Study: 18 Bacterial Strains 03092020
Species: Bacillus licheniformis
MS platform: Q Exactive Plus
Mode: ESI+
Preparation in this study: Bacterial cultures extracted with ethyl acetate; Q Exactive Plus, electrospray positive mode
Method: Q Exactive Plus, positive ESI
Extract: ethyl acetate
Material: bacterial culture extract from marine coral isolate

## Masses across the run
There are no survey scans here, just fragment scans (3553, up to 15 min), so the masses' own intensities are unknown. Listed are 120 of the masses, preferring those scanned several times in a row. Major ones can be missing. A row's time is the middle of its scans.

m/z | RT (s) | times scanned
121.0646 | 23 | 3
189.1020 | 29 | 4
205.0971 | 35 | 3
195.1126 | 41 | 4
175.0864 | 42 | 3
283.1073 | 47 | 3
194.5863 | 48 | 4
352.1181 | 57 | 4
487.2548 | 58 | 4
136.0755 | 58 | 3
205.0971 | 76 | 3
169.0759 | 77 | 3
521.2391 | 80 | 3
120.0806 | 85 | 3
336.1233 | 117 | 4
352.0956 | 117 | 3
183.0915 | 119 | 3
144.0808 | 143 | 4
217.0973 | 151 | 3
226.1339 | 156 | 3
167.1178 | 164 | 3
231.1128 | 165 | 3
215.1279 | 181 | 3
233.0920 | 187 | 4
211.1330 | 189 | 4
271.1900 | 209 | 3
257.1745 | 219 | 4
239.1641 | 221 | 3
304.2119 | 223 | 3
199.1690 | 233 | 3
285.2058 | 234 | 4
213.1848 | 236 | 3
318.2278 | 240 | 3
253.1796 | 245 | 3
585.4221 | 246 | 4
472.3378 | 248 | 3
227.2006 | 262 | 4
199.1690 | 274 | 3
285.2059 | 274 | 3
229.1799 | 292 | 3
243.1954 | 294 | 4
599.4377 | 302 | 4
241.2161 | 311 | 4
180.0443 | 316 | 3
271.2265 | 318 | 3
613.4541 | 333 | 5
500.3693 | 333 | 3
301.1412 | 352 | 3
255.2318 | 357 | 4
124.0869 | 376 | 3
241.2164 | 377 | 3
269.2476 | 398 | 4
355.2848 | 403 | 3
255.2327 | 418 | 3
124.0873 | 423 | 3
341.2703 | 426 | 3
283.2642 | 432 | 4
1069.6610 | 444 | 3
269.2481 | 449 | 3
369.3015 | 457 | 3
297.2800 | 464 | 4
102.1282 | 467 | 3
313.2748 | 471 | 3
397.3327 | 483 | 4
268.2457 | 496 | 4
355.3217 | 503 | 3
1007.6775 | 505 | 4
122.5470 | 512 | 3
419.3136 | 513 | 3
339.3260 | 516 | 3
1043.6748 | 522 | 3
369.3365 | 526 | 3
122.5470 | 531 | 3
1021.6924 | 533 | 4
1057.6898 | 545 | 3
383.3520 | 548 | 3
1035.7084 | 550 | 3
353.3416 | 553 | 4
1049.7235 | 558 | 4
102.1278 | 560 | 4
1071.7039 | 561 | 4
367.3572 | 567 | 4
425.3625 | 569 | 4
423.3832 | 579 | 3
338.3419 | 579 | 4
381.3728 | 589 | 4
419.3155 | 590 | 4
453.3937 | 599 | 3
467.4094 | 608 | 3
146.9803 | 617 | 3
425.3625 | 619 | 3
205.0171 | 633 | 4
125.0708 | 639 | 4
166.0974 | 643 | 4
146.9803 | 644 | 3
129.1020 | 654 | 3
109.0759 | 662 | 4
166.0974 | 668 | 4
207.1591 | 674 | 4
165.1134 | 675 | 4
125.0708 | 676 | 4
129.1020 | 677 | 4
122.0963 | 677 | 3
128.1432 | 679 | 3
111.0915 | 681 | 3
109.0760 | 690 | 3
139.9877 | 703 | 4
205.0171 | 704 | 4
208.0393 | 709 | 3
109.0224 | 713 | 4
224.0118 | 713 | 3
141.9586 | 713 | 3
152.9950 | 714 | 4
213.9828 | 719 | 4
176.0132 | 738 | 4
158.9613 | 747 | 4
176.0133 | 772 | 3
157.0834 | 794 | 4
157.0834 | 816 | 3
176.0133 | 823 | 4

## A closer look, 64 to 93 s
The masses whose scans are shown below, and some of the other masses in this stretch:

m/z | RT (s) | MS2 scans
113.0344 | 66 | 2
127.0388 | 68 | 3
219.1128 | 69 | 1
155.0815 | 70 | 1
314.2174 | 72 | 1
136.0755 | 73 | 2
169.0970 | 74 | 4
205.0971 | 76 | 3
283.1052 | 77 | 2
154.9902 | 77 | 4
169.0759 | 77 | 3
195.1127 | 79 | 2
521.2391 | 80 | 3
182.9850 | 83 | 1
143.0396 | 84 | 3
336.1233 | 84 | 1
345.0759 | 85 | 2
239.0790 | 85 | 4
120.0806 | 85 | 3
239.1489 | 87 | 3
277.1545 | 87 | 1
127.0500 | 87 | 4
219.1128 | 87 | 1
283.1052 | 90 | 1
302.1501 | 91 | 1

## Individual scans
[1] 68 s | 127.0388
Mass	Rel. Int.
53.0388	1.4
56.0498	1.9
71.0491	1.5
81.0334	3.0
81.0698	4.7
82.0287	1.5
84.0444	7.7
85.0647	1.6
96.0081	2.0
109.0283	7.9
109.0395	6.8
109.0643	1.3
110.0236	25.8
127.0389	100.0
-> The ion is C6H7O3+.

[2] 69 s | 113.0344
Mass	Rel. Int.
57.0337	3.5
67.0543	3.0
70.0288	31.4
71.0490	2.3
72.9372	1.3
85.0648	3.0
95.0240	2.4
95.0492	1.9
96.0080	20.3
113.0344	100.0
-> Level 2: Uracil | C4H4N2O2 | [M+H]+ | O=c1cc[nH]c(=O)[nH]1. Class: Diazines.
Fragment ions:
  70.0288 C3H4NO+ loss of HNCO
  95.0240 C4H3N2O+ loss of H2O
  96.0080 C4H2NO2+ loss of NH3
  113.0344 C4H5N2O2+ (precursor)

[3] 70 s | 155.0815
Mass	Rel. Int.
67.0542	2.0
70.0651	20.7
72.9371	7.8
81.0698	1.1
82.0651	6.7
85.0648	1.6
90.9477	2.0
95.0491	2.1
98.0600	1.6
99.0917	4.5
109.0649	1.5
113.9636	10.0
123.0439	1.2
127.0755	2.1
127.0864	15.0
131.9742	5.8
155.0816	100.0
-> [M+H]+ of C7H10N2O2; probably Cyclo-prolylglycine, O=C1NCC(=O)N2CCCC12 or a near isomer. Confidence 0.74. Class: Carboxylic acids and derivatives.
Fragment ions:
  67.0542 C5H7+ loss of C2H4N2O2
  70.0651 C4H8N+ loss of C3H3NO2
  81.0698 C6H9+ loss of CH2N2O2
  82.0651 C5H8N+ loss of C2H3NO2
  85.0648 C5H9O+ loss of C2H2N2O
  95.0491 C6H7O+ loss of CH4N2O
  98.0600 C5H8NO+ loss of C2H3NO
  99.0917 C5H11N2+ loss of C2O2
  127.0864 C6H11N2O+ loss of CO
  155.0816 C7H11N2O2+ (precursor)

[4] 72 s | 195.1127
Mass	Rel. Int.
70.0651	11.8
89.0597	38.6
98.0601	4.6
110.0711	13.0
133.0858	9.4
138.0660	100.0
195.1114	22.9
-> Tentative composition C10H15N2O2+.

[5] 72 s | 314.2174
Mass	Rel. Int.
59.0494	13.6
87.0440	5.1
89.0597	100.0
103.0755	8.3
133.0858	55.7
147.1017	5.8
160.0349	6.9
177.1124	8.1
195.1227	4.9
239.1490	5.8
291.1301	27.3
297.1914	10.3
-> C13H32NO7+; most likely C13H28O7 as [M+NH4]+. No structure assigned. Confidence 0.97. Class: Organooxygen compounds.
Fragment ions:
  59.0494 C3H7O+
  87.0440 C4H7O2+
  89.0597 C4H9O2+
  103.0755 C5H11O2+
  133.0858 C6H13O3+
  147.1017 C7H15O3+
  195.1227 C8H19O5+
  239.1490 C10H23O6+ loss of C3H9NO
  297.1914 C13H29O7+ loss of NH3

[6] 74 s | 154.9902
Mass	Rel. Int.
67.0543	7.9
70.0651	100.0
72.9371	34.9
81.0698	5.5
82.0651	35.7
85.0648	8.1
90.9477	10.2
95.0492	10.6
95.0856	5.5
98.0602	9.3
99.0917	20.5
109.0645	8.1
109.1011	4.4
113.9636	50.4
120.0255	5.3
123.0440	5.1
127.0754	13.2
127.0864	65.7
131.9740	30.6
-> Reads as iron adduct ion (FeC4H7N2O+). Confidence 0.95.

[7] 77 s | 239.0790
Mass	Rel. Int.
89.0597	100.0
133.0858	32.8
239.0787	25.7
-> Tentatively N-Acetyl-beta-oxotryptamine, CC(=O)NCC(=O)c1c[nH]c2ccccc12 (C12H12N2O2, [M+Na]+). Another ion of the same compound would help confirm this. Confidence 0.63.

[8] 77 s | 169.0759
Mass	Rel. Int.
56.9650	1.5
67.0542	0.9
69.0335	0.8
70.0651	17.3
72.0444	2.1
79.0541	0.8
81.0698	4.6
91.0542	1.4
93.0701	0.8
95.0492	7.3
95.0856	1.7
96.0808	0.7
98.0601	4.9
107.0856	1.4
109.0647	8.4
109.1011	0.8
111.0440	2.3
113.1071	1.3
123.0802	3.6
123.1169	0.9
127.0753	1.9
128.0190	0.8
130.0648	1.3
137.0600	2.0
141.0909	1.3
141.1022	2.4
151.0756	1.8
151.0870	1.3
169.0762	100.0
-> Tentative composition C11H9N2+. The call may need more than this one scan.

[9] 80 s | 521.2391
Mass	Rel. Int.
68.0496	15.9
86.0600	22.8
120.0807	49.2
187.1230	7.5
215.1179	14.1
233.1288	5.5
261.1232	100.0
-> The ion is C28H33N4O6+. Confidence 1.00.
Fragment ions:
  68.0496 C4H6N+
  86.0600 C4H8NO+
  120.0807 C8H10N+
  187.1230 C12H15N2+
  215.1179 C13H15N2O+
  233.1288 C13H17N2O2+
  261.1232 C14H17N2O3+

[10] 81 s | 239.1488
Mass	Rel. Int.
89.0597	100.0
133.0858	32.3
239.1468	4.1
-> [M+H]+ of C10H22O6, probably pentaethylene glycol, OCCOCCOCCOCCOCCO. Confidence 0.90.
Ranked candidates for C10H22O6 [M+H]+:
  pentaethylene glycol, OCCOCCOCCOCCOCCO 0.90
  none of these 0.10
Fragment ions:
  89.0597 C4H9O2+ (*CCOCCO)
  133.0858 C6H13O3+ (*CCOCCOCCO)
  239.1468 C10H23O6+ (precursor)

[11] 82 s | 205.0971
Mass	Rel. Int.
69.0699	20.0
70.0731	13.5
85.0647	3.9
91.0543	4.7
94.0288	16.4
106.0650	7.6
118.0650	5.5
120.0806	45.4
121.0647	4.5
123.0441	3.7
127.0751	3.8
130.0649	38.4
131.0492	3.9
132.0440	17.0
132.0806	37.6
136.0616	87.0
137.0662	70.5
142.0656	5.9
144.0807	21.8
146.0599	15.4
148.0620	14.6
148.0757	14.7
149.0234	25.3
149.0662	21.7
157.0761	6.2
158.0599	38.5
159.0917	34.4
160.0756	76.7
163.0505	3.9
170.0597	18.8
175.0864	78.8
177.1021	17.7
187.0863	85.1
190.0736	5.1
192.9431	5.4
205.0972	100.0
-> Tentative composition C11H13N2O2+. Confidence 0.70.
Ranked candidates for C11H12N2O2 [M+H]+:
  O=C1CNC(=O)C(Cc2ccccc2)N1 0.21
  none of these 0.79
Fragment ions:
  69.0699 C5H9+
  85.0647 C5H9O+
  91.0543 C7H7+
  94.0288 C5H4NO+
  106.0650 C7H8N+ loss of C4H5NO2
  118.0650 C8H8N+ loss of C3H5NO2
  120.0806 C8H10N+ loss of C3H3NO2
  121.0647 C8H9O+ loss of C3H4N2O
  123.0441 C7H7O2+ loss of C4H6N2
  127.0751 C7H11O2+ loss of C4H2N2
  130.0649 C9H8N+ loss of C2H5NO2
  131.0492 C9H7O+ loss of C2H6N2O
  132.0440 C8H6NO+ loss of C3H7NO
  132.0806 C9H10N+ loss of C2H3NO2
  142.0656 C10H8N+ loss of CH5NO2
  144.0807 C10H10N+ loss of CH3NO2
  146.0599 C9H8NO+ loss of C2H5NO
  148.0757 C9H10NO+ loss of C2H3NO
  157.0761 C10H9N2+ loss of CH4O2
  158.0599 C10H8NO+ loss of CH5NO
  159.0917 C10H11N2+ loss of CH2O2
  160.0756 C10H10NO+ loss of CH3NO
  163.0505 C8H7N2O2+ loss of C3H6
  170.0597 C11H8NO+ loss of H2O + NH3
  175.0864 C10H11N2O+ loss of CH2O
  177.1021 C10H13N2O+ loss of CO
  187.0863 C11H11N2O+ loss of H2O
  205.0972 C11H13N2O2+ (precursor)

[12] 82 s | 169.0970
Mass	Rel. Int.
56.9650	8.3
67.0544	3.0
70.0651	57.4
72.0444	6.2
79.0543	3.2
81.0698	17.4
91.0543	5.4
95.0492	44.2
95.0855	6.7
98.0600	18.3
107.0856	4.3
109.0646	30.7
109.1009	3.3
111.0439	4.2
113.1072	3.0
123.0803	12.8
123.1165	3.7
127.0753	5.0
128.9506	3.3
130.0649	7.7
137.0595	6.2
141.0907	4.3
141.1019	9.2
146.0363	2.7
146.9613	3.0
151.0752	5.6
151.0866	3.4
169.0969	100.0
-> The ion is C8H13N2O2+. Confidence 0.99.
Fragment ions:
  67.0544 C5H7+
  70.0651 C4H8N+ loss of C4H5NO2
  72.0444 C3H6NO+ loss of C5H7NO
  79.0543 C6H7+ loss of C2H6N2O2
  81.0698 C6H9+ loss of C2H4N2O2
  91.0543 C7H7+ loss of CH6N2O2
  95.0492 C6H7O+ loss of C2H6N2O
  95.0855 C7H11+ loss of CH2N2O2
  98.0600 C5H8NO+ loss of C3H5NO
  109.0646 C7H9O+ loss of CH4N2O
  111.0439 C6H7O2+ loss of C2H6N2
  113.1072 C6H13N2+ loss of C2O2
  127.0753 C7H11O2+ loss of CH2N2
  141.1019 C7H13N2O+ loss of CO
  151.0866 C8H11N2O+ loss of H2O
  169.0969 C8H13N2O2+ (precursor)

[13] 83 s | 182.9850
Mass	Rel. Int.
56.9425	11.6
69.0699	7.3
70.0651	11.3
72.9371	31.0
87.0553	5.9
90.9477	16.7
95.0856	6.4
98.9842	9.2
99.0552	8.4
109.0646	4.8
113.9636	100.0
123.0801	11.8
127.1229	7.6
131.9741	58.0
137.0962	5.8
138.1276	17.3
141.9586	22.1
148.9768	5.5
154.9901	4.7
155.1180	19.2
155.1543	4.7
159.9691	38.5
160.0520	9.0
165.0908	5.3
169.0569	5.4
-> Likely inorganic or metal-containing ion. A better scan would help confirm this. Confidence 0.78.

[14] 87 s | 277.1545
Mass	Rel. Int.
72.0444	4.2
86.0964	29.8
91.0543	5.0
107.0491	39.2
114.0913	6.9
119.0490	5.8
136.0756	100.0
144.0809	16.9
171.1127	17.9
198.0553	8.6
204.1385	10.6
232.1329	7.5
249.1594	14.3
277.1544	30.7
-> [M+H]+ of Cyclo(Tyr-Leu) (C15H20N2O3); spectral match. CC(C)CC1NC(=O)C(Cc2ccc(O)cc2)NC1=O A positional isomer or stereoisomer could give the same spectrum. Compound class: Organic acids and derivatives > Carboxylic acids and derivatives.
Fragment ions:
  72.0444 C3H6NO+
  86.0964 C5H12N+
  91.0543 C7H7+
  107.0491 C7H7O+
  114.0913 C6H12NO+
  119.0490 C8H7O+
  136.0756 C8H10NO+
  171.1127 C8H15N2O2+
  204.1385 C13H18NO+ loss of C2H3NO2
  232.1329 C14H18NO2+ loss of CH3NO
  249.1594 C14H21N2O2+ loss of CO
  277.1544 C15H21N2O3+ (precursor)

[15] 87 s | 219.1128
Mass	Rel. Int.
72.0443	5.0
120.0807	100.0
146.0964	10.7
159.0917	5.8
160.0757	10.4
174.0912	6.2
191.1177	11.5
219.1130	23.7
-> C12H15N2O2+; most likely C12H14N2O2 as [M+H]+. No structure assigned. Confidence 0.89.
Ranked candidates for C12H14N2O2 [M+H]+:
  Cyclo(L-Phe-Ala), CC1NC(=O)C(Cc2ccccc2)NC1=O 0.31
  none of these 0.69
Fragment ions:
  72.0443 C3H6NO+
  120.0807 C8H10N+ loss of C4H5NO2
  146.0964 C10H12N+ loss of C2H3NO2
  159.0917 C10H11N2+ loss of C2H4O2
  160.0757 C10H10NO+ loss of C2H5NO
  174.0912 C11H12NO+ loss of CH3NO
  191.1177 C11H15N2O+ loss of CO
  219.1130 C12H15N2O2+ (precursor)

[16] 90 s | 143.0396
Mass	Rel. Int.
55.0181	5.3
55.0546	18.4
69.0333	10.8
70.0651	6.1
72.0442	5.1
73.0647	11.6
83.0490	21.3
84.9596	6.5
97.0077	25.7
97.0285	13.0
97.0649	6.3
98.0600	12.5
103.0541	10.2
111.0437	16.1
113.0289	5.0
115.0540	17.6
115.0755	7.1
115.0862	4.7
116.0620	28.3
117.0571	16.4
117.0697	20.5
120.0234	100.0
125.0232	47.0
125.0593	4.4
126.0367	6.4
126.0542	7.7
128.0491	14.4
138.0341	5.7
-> Fragments with one fitting formula: 98.0600 C5H8NO+, 97.0649 C6H9O+, 83.0490 C5H7O+, 72.0442 C3H6NO+, 70.0651 C4H8N+, 69.0333 C4H5O+.

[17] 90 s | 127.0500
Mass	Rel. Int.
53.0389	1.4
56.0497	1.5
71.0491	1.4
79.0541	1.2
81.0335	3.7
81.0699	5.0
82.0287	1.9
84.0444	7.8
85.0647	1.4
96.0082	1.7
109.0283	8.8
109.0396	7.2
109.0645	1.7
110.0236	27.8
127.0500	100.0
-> Tentatively Thymine, Cc1cnc(O)nc1O (C5H6N2O2, [M+H]+). Confidence 0.54. Class: Diazines.
Ranked candidates for C5H6N2O2 [M+H]+:
  Thymine, Cc1cnc(O)nc1O 0.54
  none of these 0.46
Fragment ions:
  53.0389 C4H5+ loss of CH2N2O2
  56.0497 C3H6N+ loss of C2HNO2
  71.0491 C4H7O+ loss of CN2O
  82.0287 C4H4NO+ loss of CH3NO
  84.0444 C4H6NO+ loss of HNCO
  96.0082 C4H2NO2+ loss of CH5N
  109.0396 C5H5N2O+ loss of H2O
  110.0236 C5H4NO2+ loss of NH3
  127.0500 C5H7N2O2+ (precursor)

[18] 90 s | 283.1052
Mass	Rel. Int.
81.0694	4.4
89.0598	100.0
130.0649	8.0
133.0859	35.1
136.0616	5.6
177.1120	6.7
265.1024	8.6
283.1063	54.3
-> C14H16N2NaO3+; most likely C14H16N2O3 as [M+Na]+. No structure assigned. Confidence 0.83. Class: Carboxylic acids and derivatives.
Fragment ions:
  81.0694 C6H9+
  130.0649 C9H8N+
  283.1063 C14H16N2NaO3+ (precursor)

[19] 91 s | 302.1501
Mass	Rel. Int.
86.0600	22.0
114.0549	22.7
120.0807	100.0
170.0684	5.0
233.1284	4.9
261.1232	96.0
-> Tentative composition C16H20N3O3+. Another ion of the same compound would help confirm this. Confidence 0.72.
Fragment ions:
  86.0600 C4H8NO+
  114.0549 C5H8NO2+
  120.0807 C8H10N+
  233.1284 C13H17N2O2+ loss of C3H3NO
  261.1232 C14H17N2O3+ loss of C2H3N

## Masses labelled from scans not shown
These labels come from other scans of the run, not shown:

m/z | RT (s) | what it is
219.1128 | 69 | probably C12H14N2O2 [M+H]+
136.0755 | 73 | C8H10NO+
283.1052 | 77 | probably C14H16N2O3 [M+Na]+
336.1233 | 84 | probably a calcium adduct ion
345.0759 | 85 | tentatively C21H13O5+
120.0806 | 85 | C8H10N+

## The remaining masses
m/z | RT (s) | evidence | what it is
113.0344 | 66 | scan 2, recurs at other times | putatively Uracil, C4H4N2O2 [M+H]+ (perhaps background, or a peak's tail)
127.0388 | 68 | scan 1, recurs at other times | probably C6H7O3+ (perhaps background, or a peak's tail)
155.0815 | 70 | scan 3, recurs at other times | likely Cyclo-prolylglycine or an isomer, C7H10N2O2 [M+H]+ (perhaps background, or a peak's tail)
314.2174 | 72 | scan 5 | probably C13H28O7 [M+NH4]+
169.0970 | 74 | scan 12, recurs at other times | C8H13N2O2+ (perhaps background, or a peak's tail)
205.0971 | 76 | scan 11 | tentatively C11H13N2O2+
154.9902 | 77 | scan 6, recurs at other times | probably an iron adduct ion (perhaps background, or a peak's tail)
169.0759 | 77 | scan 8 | tentatively C11H9N2+
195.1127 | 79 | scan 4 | tentatively C10H15N2O2+
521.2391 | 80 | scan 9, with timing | probably [2M+H]+ of the molecule that gives 283.1052 (C14H16N2O3)
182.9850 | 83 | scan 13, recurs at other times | probably an inorganic or metal-containing ion (perhaps background, or a peak's tail)
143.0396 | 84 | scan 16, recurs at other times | not assigned (perhaps background, or a peak's tail)
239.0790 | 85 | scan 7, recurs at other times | tentatively N-Acetyl-beta-oxotryptamine, C12H12N2O2 [M+Na]+ (perhaps background, or a peak's tail)
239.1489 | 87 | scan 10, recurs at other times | likely pentaethylene glycol, C10H22O6 [M+H]+, usually a lab contaminant (perhaps background, or a peak's tail)
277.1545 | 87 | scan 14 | putatively Cyclo(Tyr-Leu) or an isomer, C15H20N2O3 [M+H]+
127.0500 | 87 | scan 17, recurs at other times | tentatively Thymine, C5H6N2O2 [M+H]+ (perhaps background, or a peak's tail)
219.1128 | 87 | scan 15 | probably C12H14N2O2 [M+H]+
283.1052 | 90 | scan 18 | probably C14H16N2O3 [M+Na]+
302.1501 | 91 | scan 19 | tentatively C16H20N3O3+

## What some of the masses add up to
- At 77 s, 2 masses probably come from one molecule, C14H16N2O3: 283.1052 [M+Na]+ and 521.2391 [2M+H]+.